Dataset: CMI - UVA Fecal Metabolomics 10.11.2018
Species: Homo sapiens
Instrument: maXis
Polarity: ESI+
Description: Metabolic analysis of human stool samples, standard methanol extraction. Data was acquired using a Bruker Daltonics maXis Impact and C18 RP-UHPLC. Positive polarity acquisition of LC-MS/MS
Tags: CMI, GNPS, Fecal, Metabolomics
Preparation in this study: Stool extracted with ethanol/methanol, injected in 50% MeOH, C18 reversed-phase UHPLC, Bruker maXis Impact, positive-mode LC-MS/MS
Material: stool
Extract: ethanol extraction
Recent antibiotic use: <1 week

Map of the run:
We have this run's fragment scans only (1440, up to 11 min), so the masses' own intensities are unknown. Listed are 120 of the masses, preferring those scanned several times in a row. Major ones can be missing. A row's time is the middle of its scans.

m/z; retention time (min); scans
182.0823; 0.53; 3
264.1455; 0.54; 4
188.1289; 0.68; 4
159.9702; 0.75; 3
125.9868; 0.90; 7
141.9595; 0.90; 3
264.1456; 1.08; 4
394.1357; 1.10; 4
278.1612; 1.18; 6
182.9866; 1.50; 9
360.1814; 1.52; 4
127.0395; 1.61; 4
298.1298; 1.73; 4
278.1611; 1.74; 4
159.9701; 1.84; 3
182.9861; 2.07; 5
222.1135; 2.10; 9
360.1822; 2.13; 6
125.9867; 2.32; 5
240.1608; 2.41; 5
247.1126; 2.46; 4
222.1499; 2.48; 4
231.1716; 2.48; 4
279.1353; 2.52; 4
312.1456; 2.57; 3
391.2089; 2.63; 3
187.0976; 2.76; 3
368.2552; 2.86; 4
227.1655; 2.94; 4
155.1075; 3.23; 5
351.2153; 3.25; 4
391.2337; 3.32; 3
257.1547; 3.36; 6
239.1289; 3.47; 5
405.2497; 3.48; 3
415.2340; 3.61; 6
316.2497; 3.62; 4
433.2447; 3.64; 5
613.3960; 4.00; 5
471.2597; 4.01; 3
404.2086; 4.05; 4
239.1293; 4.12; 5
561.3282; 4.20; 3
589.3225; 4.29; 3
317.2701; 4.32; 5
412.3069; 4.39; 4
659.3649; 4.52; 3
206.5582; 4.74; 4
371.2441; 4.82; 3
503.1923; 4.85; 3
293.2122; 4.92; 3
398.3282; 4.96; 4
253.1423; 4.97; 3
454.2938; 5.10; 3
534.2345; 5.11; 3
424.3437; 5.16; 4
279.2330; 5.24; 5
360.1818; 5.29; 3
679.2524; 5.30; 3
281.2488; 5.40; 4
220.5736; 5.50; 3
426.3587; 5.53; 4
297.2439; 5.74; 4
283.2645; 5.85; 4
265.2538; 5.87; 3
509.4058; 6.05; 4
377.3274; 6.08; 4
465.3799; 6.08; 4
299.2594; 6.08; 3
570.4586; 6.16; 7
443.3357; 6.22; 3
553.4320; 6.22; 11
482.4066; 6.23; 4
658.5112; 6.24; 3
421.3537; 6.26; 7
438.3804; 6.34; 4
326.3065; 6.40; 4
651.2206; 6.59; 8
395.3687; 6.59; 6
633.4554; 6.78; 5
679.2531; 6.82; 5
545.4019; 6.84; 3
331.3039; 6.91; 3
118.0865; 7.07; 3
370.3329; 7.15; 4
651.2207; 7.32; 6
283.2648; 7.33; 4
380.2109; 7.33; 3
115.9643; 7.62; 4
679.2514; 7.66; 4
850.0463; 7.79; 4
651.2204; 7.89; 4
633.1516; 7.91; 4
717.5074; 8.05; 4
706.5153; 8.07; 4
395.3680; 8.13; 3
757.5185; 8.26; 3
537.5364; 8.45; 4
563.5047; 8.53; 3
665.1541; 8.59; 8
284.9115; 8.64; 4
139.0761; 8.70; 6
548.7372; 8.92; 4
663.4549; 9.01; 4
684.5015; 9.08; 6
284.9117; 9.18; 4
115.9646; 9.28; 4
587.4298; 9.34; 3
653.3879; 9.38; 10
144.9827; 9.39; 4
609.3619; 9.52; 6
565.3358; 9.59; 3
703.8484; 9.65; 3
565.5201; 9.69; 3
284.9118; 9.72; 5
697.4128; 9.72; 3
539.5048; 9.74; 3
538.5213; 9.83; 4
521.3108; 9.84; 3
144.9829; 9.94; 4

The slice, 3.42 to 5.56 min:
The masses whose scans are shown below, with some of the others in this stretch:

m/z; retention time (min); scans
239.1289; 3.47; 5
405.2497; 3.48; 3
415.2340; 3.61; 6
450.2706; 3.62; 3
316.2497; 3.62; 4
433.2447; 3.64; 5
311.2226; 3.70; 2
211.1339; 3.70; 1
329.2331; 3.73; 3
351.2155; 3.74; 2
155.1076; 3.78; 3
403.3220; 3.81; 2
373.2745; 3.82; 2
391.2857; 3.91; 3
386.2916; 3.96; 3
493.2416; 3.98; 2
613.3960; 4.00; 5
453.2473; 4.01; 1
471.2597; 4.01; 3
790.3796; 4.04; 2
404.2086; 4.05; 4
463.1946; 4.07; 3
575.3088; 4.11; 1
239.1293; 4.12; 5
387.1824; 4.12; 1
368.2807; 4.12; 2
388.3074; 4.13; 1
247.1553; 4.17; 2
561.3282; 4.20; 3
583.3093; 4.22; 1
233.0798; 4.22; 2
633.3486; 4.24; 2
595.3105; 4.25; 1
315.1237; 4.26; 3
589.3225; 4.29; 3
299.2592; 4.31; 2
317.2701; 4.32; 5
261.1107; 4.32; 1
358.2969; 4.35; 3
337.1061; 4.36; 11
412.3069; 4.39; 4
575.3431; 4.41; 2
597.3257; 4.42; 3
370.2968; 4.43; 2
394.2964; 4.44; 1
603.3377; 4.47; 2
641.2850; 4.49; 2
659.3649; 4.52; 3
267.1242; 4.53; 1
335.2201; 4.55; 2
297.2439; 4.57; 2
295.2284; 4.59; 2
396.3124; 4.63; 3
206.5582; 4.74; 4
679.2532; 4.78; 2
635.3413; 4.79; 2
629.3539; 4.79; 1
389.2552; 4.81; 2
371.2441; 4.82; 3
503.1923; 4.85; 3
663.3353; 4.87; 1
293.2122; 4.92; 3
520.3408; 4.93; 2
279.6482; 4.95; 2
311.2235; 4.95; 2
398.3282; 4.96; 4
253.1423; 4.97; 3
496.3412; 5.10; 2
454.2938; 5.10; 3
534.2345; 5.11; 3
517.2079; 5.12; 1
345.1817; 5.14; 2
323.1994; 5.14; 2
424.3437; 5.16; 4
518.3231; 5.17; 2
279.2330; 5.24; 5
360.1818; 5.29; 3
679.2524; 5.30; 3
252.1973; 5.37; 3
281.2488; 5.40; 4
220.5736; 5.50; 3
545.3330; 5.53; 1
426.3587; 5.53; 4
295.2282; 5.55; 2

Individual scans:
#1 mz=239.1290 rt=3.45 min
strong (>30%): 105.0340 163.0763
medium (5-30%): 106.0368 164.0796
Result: C13H19O4+; most likely C13H18O4 as [M+H]+. No structure assigned.
Peak formulas, by exact mass:
- 163.0763 C10H11O2+ loss of C3H8O2
- 105.0340 C7H5O+ loss of C6H14O3

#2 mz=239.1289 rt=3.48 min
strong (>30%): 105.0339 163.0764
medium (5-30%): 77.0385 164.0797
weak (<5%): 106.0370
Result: C13H19O4+; most likely C13H18O4 as [M+H]+. No structure assigned.
Peak formulas, by exact mass:
- 163.0764 C10H11O2+ loss of C3H8O2
- 105.0339 C7H5O+ loss of C6H14O3
- 77.0385 C6H5+ loss of C7H14O4

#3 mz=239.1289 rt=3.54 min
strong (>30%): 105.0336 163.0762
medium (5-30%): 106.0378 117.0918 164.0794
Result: C13H19O4+; most likely C13H18O4 as [M+H]+. No structure assigned.
Peak formulas, by exact mass:
- 163.0762 C10H11O2+ loss of C3H8O2
- 117.0918 C6H13O2+ loss of C7H6O2
- 105.0336 C7H5O+ loss of C6H14O3

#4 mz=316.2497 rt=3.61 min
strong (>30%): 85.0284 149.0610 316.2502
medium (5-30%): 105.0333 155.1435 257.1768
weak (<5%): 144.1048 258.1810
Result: Ion formula C17H34NO4+; adduct and structure open. Likely class: Fatty Acyls.
Peak formulas, by exact mass:
- 316.2502 C17H34NO4+ (precursor)
- 257.1768 C14H25O4+ loss of C3H9N
- 155.1435 C10H19O+ loss of C7H15NO3
- 149.0610 C9H9O2+
- 105.0333 C7H5O+
- 85.0284 C4H5O2+

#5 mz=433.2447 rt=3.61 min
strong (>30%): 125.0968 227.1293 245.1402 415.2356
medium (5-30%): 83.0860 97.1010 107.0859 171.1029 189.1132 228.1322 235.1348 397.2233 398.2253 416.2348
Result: Ion formula probably C21H37O9+.
Peak formulas, by exact mass:
- 415.2356 C21H35O8+ loss of H2O
- 397.2233 C21H33O7+ loss of 2 H2O
- 245.1402 C12H21O5+ loss of C9H16O4
- 235.1348 C14H19O3+
- 227.1293 C12H19O4+
- 189.1132 C9H17O4+
- 171.1029 C9H15O3+
- 125.0968 C8H13O+
- 107.0859 C8H11+
- 97.1010 C7H13+
- 83.0860 C6H11+

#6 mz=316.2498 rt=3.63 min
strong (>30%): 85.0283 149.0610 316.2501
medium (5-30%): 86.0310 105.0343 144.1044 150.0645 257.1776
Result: Ion formula C17H34NO4+; adduct and structure open.
Peak formulas, by exact mass:
- 316.2501 C17H34NO4+ (precursor)
- 149.0610 C9H9O2+
- 105.0343 C7H5O+
- 85.0283 C4H5O2+

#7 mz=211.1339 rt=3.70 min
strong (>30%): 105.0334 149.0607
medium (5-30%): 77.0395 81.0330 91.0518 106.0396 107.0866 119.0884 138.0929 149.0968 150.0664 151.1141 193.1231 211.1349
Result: Ion formula C12H19O3+; adduct and structure open. This scan alone may not settle the call.
Peak formulas, by exact mass:
- 211.1349 C12H19O3+ (precursor)
- 193.1231 C12H17O2+ loss of H2O
- 149.0968 C10H13O+ loss of C2H6O2
- 149.0607 C9H9O2+
- 107.0866 C8H11+ loss of C4H8O3
- 105.0334 C7H5O+
- 81.0330 C5H5O+ loss of C7H14O2
- 77.0395 C6H5+ loss of C6H14O3

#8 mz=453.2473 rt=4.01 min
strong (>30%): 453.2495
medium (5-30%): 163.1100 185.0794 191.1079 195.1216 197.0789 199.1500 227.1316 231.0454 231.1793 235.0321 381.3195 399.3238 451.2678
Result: Not annotated.

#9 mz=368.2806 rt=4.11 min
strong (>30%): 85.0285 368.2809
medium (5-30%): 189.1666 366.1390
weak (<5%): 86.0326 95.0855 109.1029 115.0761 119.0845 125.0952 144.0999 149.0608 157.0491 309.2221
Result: Ion formula C21H38NO4+; adduct and structure open. This scan alone may not settle the call.
Peak formulas, by exact mass:
- 368.2809 C21H38NO4+ (precursor)
- 149.0608 C9H9O2+
- 115.0761 C6H11O2+
- 95.0855 C7H11+
- 85.0285 C4H5O2+

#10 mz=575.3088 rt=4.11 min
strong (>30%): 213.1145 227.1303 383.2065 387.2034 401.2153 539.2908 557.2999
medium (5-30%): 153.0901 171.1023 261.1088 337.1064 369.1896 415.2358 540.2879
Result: Ion formula C28H47O12+; adduct and structure open. This scan alone may not settle the call.

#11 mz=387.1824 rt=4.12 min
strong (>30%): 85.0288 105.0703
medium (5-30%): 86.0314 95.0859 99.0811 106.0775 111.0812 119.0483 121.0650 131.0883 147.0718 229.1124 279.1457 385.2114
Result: C22H27O6+; most likely C22H26O6 as [M+H]+. No structure assigned.
Peak formulas, by exact mass:
- 121.0650 C8H9O+
- 111.0812 C7H11O+
- 106.0775 C8H10+•
- 105.0703 C8H9+
- 99.0811 C6H11O+
- 95.0859 C7H11+
- 85.0288 C4H5O2+
Candidates for C22H26O6 [M+H]+, with the chance of each:
- Cc1ccc(C2OC3COC(c4ccc(C)cc4)OC3C(C(O)CO)O2)cc1: 38%
- Cc1cccc(C2OC3COC(c4cccc(C)c4)OC3C(C(O)CO)O2)c1: 14%
- Cc1ccccc1C1OC2COC(c3ccccc3C)OC2C(C(O)CO)O1: 9%
- Cc1ccc(C2OC3COC(c4ccccc4C)OC3C(C(O)CO)O2)cc1: 5%
- other: 34%

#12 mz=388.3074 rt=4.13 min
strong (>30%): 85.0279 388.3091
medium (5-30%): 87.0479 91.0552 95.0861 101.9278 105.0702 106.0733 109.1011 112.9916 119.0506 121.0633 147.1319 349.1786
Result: Ion formula probably C21H42NO5+.

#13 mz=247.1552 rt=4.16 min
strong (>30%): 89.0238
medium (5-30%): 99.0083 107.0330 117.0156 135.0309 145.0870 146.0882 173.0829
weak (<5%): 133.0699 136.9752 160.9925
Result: C12H23O5+; most likely C12H22O5 as [M+H]+. No structure assigned. This scan alone may not settle the call.
Peak formulas, by exact mass:
- 145.0870 C7H13O3+ loss of C5H10O2
- 99.0083 C4H3O3+
- 89.0238 C3H5O3+ loss of C9H18O2
Candidates for C12H22O5 [M+H]+, with the chance of each:
- butyl 2-(2-butoxy-2-oxoethoxy)acetate, CCCCOC(=O)COCC(=O)OCCCC: 15%
- dibutyl (s)-malate, CCCCOC(=O)CC(O)C(=O)OCCCC: 8%
- other: 77%

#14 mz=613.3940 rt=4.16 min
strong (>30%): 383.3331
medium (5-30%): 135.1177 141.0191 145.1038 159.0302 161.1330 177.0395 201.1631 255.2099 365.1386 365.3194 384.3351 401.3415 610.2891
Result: Ion formula probably C33H57O10+.
Peak formulas, by exact mass:
- 401.3415 C27H45O2+
- 383.3331 C27H43O+
- 177.0395 C6H9O6+
- 161.1330 C12H17+
- 159.0302 C6H7O5+
- 141.0191 C6H5O4+
- 135.1177 C10H15+
Candidates for C33H56O10 [M+H]+, with the chance of each:
- cholestane-3,7,12,25-tetrol-3-glucuronide, CC(CCCC(C)(C)O)C1CCC2C3C(O)CC4CC(OC5OC(C(=O)O)C(O)C(O)C5O)CCC4(C)C3CC(O)C12C: 20%
- other: 80%

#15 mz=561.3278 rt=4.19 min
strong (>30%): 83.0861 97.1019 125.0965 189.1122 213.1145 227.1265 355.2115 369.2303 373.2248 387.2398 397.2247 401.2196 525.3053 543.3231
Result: Ion formula C28H49O11+; adduct and structure open.
Peak formulas, by exact mass:
- 401.2196 C20H33O8+ loss of C8H16O3
- 397.2247 C21H33O7+ loss of C7H16O4
- 387.2398 C20H35O7+ loss of C8H14O4
- 373.2248 C19H33O7+ loss of C9H16O4
- 369.2303 C20H33O6+ loss of C8H16O5
- 355.2115 C19H31O6+
- 189.1122 C9H17O4+
- 125.0965 C8H13O+
- 97.1019 C7H13+
- 83.0861 C6H11+

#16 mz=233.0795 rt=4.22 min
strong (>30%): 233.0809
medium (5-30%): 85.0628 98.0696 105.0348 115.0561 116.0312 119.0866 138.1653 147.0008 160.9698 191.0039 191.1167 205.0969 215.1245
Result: Ion formula probably C11H14NaO4+. This scan alone may not settle the call.

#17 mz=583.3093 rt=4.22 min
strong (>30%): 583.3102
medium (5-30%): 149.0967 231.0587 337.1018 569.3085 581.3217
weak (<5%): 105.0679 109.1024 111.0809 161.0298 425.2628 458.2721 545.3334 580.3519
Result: Ion formula probably C28H48NaO11+. This ion alone may not settle the call.

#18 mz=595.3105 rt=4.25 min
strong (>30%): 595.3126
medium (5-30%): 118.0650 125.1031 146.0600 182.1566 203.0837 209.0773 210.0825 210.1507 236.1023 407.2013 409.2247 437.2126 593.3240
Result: By mass alone: 118.0650 C8H8N+.

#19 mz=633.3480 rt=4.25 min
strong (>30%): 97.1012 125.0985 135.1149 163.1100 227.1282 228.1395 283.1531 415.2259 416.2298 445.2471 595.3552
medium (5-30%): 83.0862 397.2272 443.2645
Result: Ion formula probably C31H53O13+. This scan alone may not settle the call.

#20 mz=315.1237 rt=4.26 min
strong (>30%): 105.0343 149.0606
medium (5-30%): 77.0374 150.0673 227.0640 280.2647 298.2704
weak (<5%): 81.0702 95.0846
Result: [M+H]+ of C18H18O5; best candidate, uncertain: Diethylene glycol dibenzoate, O=C(OCCOCCOC(=O)c1ccccc1)c1ccccc1.
Peak formulas, by exact mass:
- 149.0606 C9H9O2+ loss of C9H10O3
- 105.0343 C7H5O+
- 81.0702 C6H9+
Candidates for C18H18O5 [M+H]+, with the chance of each:
- Diethylene glycol dibenzoate, O=C(OCCOCCOC(=O)c1ccccc1)c1ccccc1: 52%
- other: 48%

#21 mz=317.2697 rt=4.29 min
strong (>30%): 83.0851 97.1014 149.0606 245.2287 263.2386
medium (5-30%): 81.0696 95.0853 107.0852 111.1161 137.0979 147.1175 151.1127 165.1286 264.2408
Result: Ion formula C18H37O4+; adduct and structure open.
Peak formulas, by exact mass:
- 263.2386 C18H31O+ loss of 3 H2O
- 245.2287 C18H29+
- 165.1286 C11H17O+
- 151.1127 C10H15O+
- 147.1175 C11H15+
- 107.0852 C8H11+
- 97.1014 C7H13+
- 95.0853 C7H11+
- 83.0851 C6H11+
- 81.0696 C6H9+

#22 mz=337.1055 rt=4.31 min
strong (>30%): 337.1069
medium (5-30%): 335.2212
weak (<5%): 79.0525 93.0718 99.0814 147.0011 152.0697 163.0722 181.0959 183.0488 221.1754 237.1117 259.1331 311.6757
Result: Ion formula C18H18NaO5+; adduct and structure open. This ion alone may not settle the call.

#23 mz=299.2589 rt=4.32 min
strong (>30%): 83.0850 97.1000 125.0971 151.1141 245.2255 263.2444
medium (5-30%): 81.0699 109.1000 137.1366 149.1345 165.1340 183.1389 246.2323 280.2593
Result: Ion formula probably C18H35O3+. Some main peaks are unassigned, so the spectrum may be mixed.

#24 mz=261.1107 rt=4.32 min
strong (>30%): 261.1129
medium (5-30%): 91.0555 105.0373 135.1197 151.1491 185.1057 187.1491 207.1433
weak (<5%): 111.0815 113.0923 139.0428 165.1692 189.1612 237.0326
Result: By mass alone: 111.0815 C7H11O+.

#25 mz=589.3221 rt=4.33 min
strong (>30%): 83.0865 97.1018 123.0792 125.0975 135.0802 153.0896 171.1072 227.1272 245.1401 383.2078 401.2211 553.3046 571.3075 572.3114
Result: Ion formula probably C29H49O12+. This ion alone may not settle the call.

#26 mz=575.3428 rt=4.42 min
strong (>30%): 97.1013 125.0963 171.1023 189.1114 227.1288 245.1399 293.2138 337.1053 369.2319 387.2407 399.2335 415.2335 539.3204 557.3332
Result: Ion formula probably C29H51O11+.
Peak formulas, by exact mass:
- 557.3332 C29H49O10+ loss of H2O
- 415.2335 C21H35O8+ loss of C8H16O3
- 387.2407 C20H35O7+ loss of C9H16O4
- 293.2138 C18H29O3+
- 245.1399 C12H21O5+
- 227.1288 C12H19O4+
- 171.1023 C9H15O3+
- 125.0963 C8H13O+
- 97.1013 C7H13+

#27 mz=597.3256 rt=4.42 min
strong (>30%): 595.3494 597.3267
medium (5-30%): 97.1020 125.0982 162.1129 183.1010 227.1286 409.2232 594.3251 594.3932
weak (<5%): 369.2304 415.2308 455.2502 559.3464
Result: Ion formula probably C29H50NaO11+. This ion alone may not settle the call.

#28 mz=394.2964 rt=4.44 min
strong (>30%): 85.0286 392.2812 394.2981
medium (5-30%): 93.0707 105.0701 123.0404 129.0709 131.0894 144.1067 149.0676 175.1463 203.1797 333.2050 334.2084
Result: Ion formula probably C23H40NO4+.
Peak formulas, by exact mass:
- 394.2981 C23H40NO4+ (precursor)
- 203.1797 C15H23+ loss of C8H17NO4
- 129.0709 C10H9+
- 105.0701 C8H9+
- 93.0707 C7H9+
- 85.0286 C4H5O2+

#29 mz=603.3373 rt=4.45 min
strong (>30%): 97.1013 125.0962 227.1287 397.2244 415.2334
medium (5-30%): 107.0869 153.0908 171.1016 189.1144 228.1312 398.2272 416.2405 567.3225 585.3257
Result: Ion formula probably C30H51O12+.
Peak formulas, by exact mass:
- 416.2405 C21H36O8+•
- 415.2334 C21H35O8+ loss of C9H16O4
- 397.2244 C21H33O7+
- 227.1287 C12H19O4+
- 171.1016 C9H15O3+
- 153.0908 C9H13O2+
- 125.0962 C8H13O+
- 107.0869 C8H11+
- 97.1013 C7H13+

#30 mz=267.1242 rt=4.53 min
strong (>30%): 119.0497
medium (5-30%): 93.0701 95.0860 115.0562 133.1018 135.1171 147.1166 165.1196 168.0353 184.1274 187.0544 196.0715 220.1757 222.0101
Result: Ion formula probably C14H19O5+.

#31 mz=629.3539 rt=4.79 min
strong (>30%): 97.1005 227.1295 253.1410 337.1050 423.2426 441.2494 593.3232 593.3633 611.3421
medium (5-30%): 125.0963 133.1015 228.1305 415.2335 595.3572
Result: Precursor loses H2O to 611.3421. By mass alone: 133.1015 C10H13+.

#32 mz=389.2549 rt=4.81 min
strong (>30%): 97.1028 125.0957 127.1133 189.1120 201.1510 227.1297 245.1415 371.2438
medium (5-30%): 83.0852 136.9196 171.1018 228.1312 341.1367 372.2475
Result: Ion formula probably C20H37O7+. This ion alone may not settle the call.
Peak formulas, by exact mass:
- 371.2438 C20H35O6+ loss of H2O
- 227.1297 C12H19O4+ loss of C8H18O3
- 171.1018 C9H15O3+
- 127.1133 C8H15O+
- 125.0957 C8H13O+
- 83.0852 C6H11+

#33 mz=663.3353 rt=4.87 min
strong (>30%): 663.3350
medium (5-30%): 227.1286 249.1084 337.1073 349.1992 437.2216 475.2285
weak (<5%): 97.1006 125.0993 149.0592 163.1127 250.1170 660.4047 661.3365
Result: Ion formula C33H52NaO12+; adduct and structure open. This ion alone may not settle the call.

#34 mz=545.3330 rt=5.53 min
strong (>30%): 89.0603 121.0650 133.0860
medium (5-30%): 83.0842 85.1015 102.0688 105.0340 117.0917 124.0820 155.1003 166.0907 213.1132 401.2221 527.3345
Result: Ion formula probably C28H49O10+.
Peak formulas, by exact mass:
- 213.1132 C11H17O4+
- 133.0860 C6H13O3+
- 121.0650 C8H9O+
- 117.0917 C6H13O2+
- 105.0340 C7H5O+
- 89.0603 C4H9O2+
- 85.1015 C6H13+

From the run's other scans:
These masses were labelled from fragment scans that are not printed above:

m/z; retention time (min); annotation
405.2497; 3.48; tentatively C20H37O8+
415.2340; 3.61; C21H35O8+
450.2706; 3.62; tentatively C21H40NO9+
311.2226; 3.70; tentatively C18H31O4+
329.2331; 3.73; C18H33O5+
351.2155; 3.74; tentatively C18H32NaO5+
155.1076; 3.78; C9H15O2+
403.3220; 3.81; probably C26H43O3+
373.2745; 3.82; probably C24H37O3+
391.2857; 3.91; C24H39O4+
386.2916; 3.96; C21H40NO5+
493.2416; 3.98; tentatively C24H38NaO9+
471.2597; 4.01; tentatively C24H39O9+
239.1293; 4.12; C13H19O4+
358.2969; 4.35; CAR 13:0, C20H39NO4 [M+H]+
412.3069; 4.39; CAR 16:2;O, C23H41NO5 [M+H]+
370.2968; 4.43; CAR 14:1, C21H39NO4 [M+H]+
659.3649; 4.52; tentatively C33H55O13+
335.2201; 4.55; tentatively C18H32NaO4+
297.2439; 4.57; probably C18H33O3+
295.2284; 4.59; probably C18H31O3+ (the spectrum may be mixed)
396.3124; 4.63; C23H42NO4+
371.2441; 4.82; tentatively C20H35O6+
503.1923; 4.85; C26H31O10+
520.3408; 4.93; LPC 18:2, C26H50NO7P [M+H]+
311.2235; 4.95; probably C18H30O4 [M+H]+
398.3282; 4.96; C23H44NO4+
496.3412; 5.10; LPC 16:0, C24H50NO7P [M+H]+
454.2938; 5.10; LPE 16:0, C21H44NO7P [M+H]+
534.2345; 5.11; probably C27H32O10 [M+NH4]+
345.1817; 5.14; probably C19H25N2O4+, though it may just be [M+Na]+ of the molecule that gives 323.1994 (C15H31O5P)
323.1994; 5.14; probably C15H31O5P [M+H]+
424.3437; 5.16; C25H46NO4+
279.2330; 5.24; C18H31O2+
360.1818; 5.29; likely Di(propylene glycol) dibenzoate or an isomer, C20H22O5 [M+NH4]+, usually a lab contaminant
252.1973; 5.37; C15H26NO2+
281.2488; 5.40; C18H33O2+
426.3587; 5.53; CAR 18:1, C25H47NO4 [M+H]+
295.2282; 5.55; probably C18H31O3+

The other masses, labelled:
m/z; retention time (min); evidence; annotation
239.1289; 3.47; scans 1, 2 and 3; probably C13H18O4 [M+H]+
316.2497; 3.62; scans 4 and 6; C17H34NO4+
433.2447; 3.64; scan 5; tentatively C21H37O9+
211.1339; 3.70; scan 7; probably C12H19O3+
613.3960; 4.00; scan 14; tentatively C33H57O10+
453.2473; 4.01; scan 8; unassigned
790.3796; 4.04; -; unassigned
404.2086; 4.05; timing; probably [M+NH4]+ of the molecule that gives 387.1824 (C22H26O6)
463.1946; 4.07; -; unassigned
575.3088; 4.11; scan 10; probably C28H47O12+
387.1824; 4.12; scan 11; probably C22H26O6 [M+H]+
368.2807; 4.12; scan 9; probably C21H38NO4+
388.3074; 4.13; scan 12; tentatively C21H42NO5+
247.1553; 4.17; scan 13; probably C12H22O5 [M+H]+
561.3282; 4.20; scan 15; C28H49O11+
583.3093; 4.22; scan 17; tentatively C28H48NaO11+
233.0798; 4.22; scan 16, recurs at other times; tentatively C11H14NaO4+ (perhaps background, or a peak's tail)
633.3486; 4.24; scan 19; tentatively C31H53O13+
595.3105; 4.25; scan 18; unassigned
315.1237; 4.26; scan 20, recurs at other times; tentatively Diethylene glycol dibenzoate, C18H18O5 [M+H]+, usually a lab contaminant (perhaps background, or a peak's tail)
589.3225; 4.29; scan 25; tentatively C29H49O12+
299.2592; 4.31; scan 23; tentatively C18H35O3+ (the spectrum may be mixed)
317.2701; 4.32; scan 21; C18H37O4+
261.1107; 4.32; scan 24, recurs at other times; unassigned (perhaps background, or a peak's tail)
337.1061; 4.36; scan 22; probably C18H18NaO5+
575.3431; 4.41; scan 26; tentatively C29H51O11+
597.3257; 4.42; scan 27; tentatively C29H50NaO11+
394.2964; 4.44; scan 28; tentatively C23H40NO4+
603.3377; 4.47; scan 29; tentatively C30H51O12+
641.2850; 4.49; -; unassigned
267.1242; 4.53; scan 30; tentatively C14H19O5+
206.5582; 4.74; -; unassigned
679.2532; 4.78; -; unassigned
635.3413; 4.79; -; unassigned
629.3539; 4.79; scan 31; unassigned
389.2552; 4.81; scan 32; tentatively C20H37O7+
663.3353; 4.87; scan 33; probably C33H52NaO12+
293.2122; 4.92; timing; probably [M+H-H2O]+ of the molecule that gives 311.2235 (C18H30O4)
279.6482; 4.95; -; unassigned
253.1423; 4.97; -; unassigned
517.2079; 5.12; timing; probably [M+H]+ of the molecule that gives 534.2345 (C27H32O10)
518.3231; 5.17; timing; probably [M+Na]+ of the molecule that gives 496.3412 (LPC 16:0)
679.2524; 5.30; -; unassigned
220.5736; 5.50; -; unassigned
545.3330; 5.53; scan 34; tentatively C28H49O10+

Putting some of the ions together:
- At 4.12 min, 2 masses probably come from one molecule, C22H26O6: 387.1824 [M+H]+ and 404.2086 [M+NH4]+.
- At 4.95 min, 2 masses probably come from one molecule, C18H30O4: 311.2235 [M+H]+ and 293.2122 [M+H-H2O]+.
- At 5.10 min, 2 masses probably come from one molecule, LPC 16:0 (C24H50NO7P): 496.3412 [M+H]+ and 518.3231 [M+Na]+.
- At 5.11 min, 2 masses probably come from one molecule, C27H32O10: 534.2345 [M+NH4]+ and 517.2079 [M+H]+.